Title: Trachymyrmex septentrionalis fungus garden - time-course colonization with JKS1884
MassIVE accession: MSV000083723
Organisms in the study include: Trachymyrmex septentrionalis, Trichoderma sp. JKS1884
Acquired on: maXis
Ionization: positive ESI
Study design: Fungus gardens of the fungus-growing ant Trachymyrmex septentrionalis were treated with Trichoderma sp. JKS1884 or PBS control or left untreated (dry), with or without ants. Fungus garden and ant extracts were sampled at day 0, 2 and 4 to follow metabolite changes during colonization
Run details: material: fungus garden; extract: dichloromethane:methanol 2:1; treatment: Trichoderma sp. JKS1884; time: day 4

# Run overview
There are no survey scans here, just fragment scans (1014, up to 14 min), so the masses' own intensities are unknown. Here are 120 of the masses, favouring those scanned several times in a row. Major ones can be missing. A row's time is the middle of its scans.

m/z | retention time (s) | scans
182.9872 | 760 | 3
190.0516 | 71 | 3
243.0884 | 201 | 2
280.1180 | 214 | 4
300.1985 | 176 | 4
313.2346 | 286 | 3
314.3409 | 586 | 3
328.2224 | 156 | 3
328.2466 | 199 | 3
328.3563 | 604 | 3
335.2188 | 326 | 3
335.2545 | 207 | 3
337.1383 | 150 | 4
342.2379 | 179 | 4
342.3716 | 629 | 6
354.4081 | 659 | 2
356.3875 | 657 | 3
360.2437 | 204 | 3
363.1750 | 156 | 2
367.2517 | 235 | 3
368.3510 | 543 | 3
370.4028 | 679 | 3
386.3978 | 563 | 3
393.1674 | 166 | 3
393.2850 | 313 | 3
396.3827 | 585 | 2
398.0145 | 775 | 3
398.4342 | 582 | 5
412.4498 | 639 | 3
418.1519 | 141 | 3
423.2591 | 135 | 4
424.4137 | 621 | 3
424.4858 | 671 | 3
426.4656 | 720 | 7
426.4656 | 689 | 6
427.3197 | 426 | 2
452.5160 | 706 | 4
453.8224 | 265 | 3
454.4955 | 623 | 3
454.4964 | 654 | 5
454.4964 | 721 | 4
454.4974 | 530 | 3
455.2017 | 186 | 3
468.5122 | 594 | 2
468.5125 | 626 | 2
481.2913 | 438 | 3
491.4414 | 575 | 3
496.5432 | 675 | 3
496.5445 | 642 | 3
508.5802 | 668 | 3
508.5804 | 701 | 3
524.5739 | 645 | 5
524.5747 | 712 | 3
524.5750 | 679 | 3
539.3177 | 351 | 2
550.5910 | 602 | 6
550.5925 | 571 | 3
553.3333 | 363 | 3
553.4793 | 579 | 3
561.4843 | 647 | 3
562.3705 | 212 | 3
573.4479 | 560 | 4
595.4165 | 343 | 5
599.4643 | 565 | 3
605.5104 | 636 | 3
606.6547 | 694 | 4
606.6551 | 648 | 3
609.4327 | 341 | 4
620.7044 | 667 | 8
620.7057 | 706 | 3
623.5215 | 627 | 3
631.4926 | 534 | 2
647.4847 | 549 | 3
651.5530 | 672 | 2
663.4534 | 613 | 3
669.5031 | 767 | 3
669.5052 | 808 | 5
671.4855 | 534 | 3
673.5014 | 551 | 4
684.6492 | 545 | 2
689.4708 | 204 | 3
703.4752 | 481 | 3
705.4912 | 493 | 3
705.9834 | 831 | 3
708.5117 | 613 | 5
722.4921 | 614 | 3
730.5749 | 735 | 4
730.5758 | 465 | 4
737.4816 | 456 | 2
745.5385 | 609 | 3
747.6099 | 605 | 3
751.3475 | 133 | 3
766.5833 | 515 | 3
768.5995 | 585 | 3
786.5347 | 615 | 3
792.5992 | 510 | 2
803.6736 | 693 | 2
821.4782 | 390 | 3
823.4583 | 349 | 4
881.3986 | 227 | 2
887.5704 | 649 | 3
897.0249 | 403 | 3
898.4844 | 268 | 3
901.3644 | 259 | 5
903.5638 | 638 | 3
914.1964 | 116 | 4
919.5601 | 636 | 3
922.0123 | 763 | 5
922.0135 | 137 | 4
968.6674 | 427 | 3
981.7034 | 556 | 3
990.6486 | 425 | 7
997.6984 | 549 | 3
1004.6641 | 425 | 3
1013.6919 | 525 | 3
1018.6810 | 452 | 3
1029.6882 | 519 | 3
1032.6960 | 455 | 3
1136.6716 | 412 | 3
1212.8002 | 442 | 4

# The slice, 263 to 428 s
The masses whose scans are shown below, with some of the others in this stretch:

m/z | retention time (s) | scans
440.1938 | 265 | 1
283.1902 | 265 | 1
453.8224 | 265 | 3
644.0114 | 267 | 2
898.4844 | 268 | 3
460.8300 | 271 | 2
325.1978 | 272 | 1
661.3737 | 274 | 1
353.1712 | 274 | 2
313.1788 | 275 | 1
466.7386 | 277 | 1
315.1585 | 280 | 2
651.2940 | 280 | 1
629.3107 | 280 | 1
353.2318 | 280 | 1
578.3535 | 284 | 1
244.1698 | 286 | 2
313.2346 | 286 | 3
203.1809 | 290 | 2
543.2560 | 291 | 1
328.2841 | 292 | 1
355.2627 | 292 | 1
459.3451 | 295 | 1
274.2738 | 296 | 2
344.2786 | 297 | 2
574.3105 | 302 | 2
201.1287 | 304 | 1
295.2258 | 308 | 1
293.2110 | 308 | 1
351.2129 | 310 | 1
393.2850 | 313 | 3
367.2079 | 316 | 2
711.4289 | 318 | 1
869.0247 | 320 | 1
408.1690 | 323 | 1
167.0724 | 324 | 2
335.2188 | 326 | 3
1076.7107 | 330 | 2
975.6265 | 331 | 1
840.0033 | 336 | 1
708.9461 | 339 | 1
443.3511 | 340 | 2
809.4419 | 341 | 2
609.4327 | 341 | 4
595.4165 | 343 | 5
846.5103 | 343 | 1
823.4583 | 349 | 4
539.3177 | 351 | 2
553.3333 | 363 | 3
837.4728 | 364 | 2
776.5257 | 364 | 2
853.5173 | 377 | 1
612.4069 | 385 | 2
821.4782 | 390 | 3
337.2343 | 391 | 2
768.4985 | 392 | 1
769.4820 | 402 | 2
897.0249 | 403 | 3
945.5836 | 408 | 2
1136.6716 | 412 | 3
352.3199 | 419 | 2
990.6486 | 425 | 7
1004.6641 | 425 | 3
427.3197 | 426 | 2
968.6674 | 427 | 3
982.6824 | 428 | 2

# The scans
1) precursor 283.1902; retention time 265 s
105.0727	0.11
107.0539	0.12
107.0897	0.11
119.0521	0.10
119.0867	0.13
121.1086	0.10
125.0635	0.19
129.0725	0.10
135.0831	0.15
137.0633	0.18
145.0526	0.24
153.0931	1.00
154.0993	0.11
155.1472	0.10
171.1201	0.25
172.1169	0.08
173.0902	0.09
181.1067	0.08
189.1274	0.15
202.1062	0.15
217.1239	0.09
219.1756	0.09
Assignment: Composition C16H27O4+; not identified further. Much of the strong signal is not assigned to this ion.

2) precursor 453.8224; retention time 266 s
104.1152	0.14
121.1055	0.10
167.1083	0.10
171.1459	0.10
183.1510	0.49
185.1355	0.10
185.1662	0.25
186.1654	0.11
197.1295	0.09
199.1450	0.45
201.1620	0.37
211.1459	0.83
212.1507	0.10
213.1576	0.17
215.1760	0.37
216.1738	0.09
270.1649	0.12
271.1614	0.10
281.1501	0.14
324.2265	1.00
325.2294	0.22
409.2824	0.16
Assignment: No confident match or formula.

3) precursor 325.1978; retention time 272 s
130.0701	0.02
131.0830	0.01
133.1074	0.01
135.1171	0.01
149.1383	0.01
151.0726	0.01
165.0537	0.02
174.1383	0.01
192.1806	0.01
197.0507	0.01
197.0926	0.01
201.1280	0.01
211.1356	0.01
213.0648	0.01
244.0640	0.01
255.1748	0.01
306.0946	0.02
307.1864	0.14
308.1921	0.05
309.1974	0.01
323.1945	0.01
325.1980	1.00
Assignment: Ion formula probably C16H30NaO5+.

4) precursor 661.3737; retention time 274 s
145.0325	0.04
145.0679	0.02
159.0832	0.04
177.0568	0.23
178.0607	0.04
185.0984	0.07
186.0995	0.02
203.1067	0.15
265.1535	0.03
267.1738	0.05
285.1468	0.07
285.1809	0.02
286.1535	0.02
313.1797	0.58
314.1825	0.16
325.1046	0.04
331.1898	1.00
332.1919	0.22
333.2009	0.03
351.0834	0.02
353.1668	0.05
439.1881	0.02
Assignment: Ion formula probably C40H53O8+. Another ion of the same compound would help confirm this. (p = 0.81).
Fragment ions: m/z 331.1898 C20H27O4+; m/z 313.1797 C20H25O3+; m/z 203.1067 C13H15O2+

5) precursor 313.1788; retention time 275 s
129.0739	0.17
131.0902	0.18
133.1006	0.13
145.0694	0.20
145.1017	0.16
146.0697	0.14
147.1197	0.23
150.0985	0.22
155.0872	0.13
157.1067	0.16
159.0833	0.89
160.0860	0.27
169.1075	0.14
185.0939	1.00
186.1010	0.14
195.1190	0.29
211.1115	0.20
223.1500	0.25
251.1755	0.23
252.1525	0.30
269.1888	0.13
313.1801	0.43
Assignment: Ion formula probably C20H25O3+. Much of the strong signal is not assigned to this ion.

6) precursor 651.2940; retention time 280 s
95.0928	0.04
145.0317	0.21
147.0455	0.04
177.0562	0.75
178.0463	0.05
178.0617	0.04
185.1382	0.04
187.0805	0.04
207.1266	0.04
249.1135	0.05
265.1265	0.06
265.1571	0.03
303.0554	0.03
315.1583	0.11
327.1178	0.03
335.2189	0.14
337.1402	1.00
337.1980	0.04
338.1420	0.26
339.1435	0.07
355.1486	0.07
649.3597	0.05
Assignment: Composition C38H44NaO8+; not identified further. Another ion of the same compound would help confirm this.

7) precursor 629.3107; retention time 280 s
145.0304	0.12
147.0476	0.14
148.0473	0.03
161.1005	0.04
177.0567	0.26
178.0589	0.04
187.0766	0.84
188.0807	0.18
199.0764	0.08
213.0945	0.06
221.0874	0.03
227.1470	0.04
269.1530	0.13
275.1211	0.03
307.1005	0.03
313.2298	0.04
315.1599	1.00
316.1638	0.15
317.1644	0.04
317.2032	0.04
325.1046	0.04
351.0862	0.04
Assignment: Ion formula probably C38H45O8+. Another ion of the same compound would help confirm this. (p = 0.55).
Fragment ions: m/z 315.1599 C19H23O4+; m/z 199.0764 C13H11O2+; m/z 187.0766 C12H11O2+; m/z 177.0567 C10H9O3+

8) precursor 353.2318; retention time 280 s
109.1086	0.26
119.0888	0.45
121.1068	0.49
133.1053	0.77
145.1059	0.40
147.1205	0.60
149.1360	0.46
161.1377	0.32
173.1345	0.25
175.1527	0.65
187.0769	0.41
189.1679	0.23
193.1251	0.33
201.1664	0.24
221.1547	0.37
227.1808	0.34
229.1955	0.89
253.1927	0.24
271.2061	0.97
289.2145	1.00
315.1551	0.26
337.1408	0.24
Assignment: Ion formula probably C20H33O5+. Another ion of the same compound would help confirm this. Much of the strong signal is not assigned to this ion.

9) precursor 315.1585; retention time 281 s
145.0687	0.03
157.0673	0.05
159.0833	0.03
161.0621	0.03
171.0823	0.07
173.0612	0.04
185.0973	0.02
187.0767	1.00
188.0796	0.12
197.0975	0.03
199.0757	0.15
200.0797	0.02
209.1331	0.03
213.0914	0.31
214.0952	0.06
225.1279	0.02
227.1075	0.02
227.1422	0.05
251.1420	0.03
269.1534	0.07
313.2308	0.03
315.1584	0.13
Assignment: [M+H]+ of C19H22O4; best candidate, uncertain: CC(=O)c1ccc2c(c1)C(=O)CC1C(C)(C(=O)O)CCCC21C. (p = 0.60). Class: Prenol lipids.
Chance of each structure for C19H22O4 [M+H]+: CC(=O)c1ccc2c(c1)C(=O)CC1C(C)(C(=O)O)CCCC21C (0.60); not listed (0.40)
Fragment ions: m/z 315.1584 precursor; m/z 269.1534 C18H21O2+ loss of CH2O2; m/z 213.0914 C14H13O2+; m/z 199.0757 C13H11O2+; m/z 187.0767 C12H11O2+; m/z 171.0823 C12H11O+

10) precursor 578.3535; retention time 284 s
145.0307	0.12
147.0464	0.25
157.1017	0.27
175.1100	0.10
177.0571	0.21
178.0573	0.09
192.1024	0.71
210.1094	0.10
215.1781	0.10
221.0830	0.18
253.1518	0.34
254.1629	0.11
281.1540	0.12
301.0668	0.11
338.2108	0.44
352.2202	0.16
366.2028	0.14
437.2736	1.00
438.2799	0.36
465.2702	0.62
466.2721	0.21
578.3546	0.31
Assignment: Likely destruxin A, C=CCC1OC(=O)CCNC(=O)C(C)N(C)C(=O)C(C(C)C)N(C)C(=O)C(C(C)CC)NC(=O)C2CCCN2C1=O or a close isomer (C29H47N5O7, [M+H]+). (p = 0.73). Class: Peptidomimetics.
Fragment ions: m/z 578.3546 precursor; m/z 465.2702 C23H37N4O6+; m/z 352.2202 C13H30N5O6+; m/z 281.1540 C19H21O2+; m/z 254.1629 C11H20N5O2+; m/z 253.1518 C8H21N4O5+; m/z 210.1094 C6H16N3O5+; m/z 192.1024 C11H14NO2+; m/z 177.0571 C13H7N+•; m/z 157.1017 C12H13+

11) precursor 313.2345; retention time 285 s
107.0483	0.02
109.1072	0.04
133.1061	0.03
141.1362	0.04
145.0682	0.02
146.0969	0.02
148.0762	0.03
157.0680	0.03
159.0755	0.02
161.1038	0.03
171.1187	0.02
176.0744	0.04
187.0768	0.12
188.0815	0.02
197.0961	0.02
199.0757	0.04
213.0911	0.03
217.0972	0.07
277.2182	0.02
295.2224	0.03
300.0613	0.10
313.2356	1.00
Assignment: No annotation.

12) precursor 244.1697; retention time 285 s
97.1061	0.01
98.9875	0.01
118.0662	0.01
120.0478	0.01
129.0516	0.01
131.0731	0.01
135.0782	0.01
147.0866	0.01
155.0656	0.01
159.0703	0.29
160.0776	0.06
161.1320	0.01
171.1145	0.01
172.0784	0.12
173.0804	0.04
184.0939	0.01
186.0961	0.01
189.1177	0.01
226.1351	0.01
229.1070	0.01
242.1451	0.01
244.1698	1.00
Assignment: Composition C16H22NO+; not identified further. This scan alone may not settle the call.

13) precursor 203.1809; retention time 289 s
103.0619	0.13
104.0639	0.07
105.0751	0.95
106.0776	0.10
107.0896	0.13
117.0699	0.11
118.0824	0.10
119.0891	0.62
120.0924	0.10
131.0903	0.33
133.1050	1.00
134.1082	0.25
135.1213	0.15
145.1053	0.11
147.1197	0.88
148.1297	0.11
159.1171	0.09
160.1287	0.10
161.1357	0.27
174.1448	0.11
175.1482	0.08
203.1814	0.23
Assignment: Composition C15H23+; not identified further. Much of the strong signal is not assigned to this ion.

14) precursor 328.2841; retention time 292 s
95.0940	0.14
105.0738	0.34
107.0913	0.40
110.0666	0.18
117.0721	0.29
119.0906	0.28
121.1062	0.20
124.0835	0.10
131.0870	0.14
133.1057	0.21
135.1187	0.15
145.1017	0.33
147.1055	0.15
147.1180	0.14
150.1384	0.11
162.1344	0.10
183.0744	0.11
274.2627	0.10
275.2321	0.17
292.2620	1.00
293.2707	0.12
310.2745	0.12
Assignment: Composition C19H38NO3+; not identified further. Much of the strong signal is not assigned to this ion.

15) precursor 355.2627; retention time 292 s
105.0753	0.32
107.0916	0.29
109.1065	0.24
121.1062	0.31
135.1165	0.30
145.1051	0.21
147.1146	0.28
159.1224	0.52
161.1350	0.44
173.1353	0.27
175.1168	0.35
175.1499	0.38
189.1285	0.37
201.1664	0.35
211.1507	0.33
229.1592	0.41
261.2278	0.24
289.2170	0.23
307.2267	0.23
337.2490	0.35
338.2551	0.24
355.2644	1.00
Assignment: Composition C24H35O2+; not identified further. Much of the strong signal is not assigned to this ion.

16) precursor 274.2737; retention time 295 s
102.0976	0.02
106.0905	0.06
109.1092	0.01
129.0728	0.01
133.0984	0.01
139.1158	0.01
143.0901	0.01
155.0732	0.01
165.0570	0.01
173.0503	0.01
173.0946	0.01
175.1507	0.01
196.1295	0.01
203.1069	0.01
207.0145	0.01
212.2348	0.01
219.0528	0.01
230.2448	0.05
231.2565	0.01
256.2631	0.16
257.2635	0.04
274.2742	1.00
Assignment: Ion C16H36NO2+, likely [M+H]+ of C16H35NO2; structure open.

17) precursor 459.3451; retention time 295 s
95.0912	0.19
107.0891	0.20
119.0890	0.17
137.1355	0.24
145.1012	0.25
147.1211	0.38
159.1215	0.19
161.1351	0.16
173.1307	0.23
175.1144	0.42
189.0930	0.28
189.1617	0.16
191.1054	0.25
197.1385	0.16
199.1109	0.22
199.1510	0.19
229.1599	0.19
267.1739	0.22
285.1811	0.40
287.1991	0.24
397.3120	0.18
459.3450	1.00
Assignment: Small ions: 145.1012 C11H13+.

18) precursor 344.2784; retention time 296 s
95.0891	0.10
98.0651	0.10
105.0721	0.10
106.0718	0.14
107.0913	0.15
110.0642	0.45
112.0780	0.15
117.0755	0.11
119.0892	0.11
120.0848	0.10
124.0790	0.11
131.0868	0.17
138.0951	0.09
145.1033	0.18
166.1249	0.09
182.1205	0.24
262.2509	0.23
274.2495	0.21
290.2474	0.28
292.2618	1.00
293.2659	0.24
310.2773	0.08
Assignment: Ion formula probably C19H38NO4+. This scan alone may not settle the call.

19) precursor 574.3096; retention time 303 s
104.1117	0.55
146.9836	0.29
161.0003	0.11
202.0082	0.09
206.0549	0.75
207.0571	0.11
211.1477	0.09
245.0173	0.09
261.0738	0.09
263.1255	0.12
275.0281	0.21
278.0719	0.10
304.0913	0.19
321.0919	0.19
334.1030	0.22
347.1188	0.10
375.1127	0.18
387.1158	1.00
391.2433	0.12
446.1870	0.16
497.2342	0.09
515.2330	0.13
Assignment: Ion formula probably C26H50NNaO9P+.

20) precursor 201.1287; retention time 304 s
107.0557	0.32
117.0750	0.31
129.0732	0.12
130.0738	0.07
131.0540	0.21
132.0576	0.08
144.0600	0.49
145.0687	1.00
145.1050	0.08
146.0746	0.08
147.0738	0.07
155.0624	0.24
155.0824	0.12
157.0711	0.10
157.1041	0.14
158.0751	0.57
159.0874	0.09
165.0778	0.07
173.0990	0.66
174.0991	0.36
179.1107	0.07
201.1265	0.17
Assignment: Precursor loses C2H4 to 173.0990.

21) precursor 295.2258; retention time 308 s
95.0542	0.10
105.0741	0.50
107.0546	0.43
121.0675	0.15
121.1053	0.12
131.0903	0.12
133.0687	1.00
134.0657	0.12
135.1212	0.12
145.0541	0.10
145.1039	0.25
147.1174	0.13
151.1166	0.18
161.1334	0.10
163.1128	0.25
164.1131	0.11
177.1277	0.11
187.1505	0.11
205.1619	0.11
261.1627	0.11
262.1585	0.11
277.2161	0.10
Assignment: Ion C18H31O3+, likely [M+H]+ of C18H30O3; structure open. Much of the strong signal is not assigned to this ion.

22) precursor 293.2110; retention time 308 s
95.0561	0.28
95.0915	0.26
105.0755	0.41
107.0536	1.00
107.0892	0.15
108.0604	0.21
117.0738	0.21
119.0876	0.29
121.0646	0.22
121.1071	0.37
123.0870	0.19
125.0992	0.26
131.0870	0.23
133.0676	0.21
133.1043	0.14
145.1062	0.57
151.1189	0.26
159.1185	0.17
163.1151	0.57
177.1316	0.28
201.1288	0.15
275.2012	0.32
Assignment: Composition C18H29O3+; not identified further. This scan alone may not settle the call. Much of the strong signal is not assigned to this ion.

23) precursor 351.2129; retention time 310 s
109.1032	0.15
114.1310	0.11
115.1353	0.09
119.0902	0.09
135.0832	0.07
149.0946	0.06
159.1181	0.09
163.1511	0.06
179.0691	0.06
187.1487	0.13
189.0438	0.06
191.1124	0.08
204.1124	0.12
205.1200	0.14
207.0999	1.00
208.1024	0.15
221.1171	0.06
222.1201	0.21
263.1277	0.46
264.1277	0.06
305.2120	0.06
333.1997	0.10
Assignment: Ion C18H32NaO5+, likely [M+Na]+ of C18H32O5; structure open. This scan alone may not settle the call. (p = 0.89).
Fragment ions: m/z 305.2120 C17H30NaO3+ loss of CH2O2; m/z 263.1277 C13H20NaO4+ loss of C5H12O; m/z 221.1171 C11H18NaO3+; m/z 207.0999 C10H16NaO3+; m/z 205.1200 C11H18NaO2+; m/z 187.1487 C14H19+; m/z 179.0691 C8H12NaO3+; m/z 159.1181 C12H15+; m/z 149.0946 C8H14NaO+

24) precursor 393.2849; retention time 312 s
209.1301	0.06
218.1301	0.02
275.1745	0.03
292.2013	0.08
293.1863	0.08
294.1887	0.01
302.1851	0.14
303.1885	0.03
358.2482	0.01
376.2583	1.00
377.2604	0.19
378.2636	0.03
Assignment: Ion formula probably C21H37N4O3+. Another ion of the same compound would help confirm this.

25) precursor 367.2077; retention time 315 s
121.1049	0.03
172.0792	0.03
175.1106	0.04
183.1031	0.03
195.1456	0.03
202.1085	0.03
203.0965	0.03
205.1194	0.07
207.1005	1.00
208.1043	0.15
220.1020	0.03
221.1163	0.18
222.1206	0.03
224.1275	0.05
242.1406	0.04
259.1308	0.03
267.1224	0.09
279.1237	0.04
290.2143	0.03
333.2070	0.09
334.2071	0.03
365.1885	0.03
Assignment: A weak lead: FA 18:2;O4, C18H32O6, [M+Na]+. (p = 0.50).
Fragment ions: m/z 267.1224 C12H20NaO5+; m/z 221.1163 C11H18NaO3+; m/z 207.1005 C10H16NaO3+; m/z 175.1106 C10H16NaO+

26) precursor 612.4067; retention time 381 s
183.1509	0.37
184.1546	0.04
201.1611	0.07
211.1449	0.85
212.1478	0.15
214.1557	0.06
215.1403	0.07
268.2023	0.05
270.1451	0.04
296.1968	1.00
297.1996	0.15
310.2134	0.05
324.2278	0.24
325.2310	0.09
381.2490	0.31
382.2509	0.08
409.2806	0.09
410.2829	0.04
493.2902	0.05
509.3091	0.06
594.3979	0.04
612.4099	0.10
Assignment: Composition C29H54N7O7+; not identified further. (p = 0.90).
Fragment ions: m/z 612.4099 precursor; m/z 509.3091 C24H41N6O6+; m/z 493.2902 C26H41N2O7+; m/z 310.2134 C16H28N3O3+; m/z 268.2023 C14H26N3O2+; m/z 215.1403 C10H19N2O3+; m/z 214.1557 C10H20N3O2+; m/z 211.1449 C11H19N2O2+; m/z 201.1611 C10H21N2O2+; m/z 183.1509 C10H19N2O+

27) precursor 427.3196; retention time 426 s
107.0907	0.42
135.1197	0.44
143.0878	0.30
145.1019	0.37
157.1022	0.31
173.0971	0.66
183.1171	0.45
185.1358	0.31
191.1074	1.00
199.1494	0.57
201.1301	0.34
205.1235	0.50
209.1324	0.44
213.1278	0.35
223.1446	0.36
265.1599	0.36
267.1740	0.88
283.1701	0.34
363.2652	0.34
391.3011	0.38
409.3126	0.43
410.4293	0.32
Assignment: Composition C28H43O3+; not identified further. (p = 0.99). Class: Steroids and steroid derivatives.
Fragment ions: m/z 409.3126 C28H41O2+ loss of H2O; m/z 391.3011 C28H39O+ loss of 2 H2O; m/z 283.1701 C19H23O2+; m/z 267.1740 C19H23O+; m/z 213.1278 C15H17O+; m/z 209.1324 C16H17+; m/z 205.1235 C13H17O2+; m/z 199.1494 C15H19+; m/z 191.1074 C12H15O2+; m/z 183.1171 C14H15+; m/z 173.0971 C12H13O+; m/z 157.1022 C12H13+; m/z 145.1019 C11H13+

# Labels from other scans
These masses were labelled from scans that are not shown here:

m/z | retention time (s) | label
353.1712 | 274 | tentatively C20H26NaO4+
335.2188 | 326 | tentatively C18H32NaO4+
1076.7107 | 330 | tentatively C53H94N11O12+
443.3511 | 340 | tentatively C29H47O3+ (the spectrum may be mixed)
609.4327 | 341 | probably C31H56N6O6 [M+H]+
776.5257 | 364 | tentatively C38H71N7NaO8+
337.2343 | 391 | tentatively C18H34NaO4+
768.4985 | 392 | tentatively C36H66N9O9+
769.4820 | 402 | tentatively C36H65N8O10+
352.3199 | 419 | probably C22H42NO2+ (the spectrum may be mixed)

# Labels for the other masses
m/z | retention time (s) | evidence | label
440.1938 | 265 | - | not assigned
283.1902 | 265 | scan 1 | probably C16H27O4+ (the spectrum may be mixed)
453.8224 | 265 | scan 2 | not assigned
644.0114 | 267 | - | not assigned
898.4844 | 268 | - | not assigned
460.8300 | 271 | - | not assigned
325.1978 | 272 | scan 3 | tentatively C16H30NaO5+
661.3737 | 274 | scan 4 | tentatively C40H53O8+
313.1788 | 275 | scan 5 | tentatively C20H25O3+ (the spectrum may be mixed)
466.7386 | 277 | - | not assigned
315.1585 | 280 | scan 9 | tentatively CC(=O)c1ccc2c(c1)C(=O)CC1C(C)(C(=O)O)CCCC21C, C19H22O4 [M+H]+
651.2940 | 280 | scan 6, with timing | probably [2M+Na]+ of the molecule that gives 315.1585 (tentatively CC(=O)c1ccc2c(c1)C(=O)CC1C(C)(C(=O)O)CCCC21C)
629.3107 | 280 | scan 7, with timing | probably [2M+H]+ of the molecule that gives 315.1585 (tentatively CC(=O)c1ccc2c(c1)C(=O)CC1C(C)(C(=O)O)CCCC21C)
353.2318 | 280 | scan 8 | tentatively C20H33O5+ (the spectrum may be mixed)
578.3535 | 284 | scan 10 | likely destruxin A or an isomer, C29H47N5O7 [M+H]+
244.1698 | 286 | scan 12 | probably C16H22NO+
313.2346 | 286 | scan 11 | not assigned
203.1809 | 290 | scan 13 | probably C15H23+ (the spectrum may be mixed)
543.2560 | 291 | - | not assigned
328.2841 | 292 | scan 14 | probably C19H38NO3+ (the spectrum may be mixed)
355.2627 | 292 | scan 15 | probably C24H35O2+ (the spectrum may be mixed)
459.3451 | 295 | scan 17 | not assigned
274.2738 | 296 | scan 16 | probably C16H35NO2 [M+H]+
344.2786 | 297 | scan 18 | tentatively C19H38NO4+
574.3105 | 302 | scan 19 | tentatively C26H50NNaO9P+
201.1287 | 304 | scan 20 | not assigned
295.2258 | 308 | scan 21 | probably C18H30O3 [M+H]+ (the spectrum may be mixed)
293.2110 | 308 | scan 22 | probably C18H29O3+ (the spectrum may be mixed)
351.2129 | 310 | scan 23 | probably C18H32O5 [M+Na]+
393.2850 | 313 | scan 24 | tentatively C21H37N4O3+
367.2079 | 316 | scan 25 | tentatively FA 18:2;O4, C18H32O6 [M+Na]+
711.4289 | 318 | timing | probably [2M+Na]+ of the molecule that gives 367.2079 (tentatively FA 18:2;O4)
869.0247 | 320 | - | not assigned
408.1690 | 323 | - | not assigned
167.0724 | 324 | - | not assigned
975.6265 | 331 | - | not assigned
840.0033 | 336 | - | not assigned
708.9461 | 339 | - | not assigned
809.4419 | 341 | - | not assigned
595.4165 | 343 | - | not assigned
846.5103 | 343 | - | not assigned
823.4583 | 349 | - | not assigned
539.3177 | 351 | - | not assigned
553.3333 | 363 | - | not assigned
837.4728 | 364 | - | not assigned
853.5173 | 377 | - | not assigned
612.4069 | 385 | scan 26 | C29H54N7O7+
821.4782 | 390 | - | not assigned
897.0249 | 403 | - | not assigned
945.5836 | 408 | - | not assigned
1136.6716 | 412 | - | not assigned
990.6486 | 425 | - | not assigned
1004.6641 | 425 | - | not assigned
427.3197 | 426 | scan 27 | C28H43O3+
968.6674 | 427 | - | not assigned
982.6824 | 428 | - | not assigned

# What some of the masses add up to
- At 280 s, 3 masses probably come from one molecule, tentatively CC(=O)c1ccc2c(c1)C(=O)CC1C(C)(C(=O)O)CCCC21C (C19H22O4): 315.1585 [M+H]+, 629.3107 [2M+H]+ and 651.2940 [2M+Na]+.
- At 316 s, 2 masses probably come from one molecule, tentatively FA 18:2;O4 (C18H32O6): 367.2079 [M+Na]+ and 711.4289 [2M+Na]+.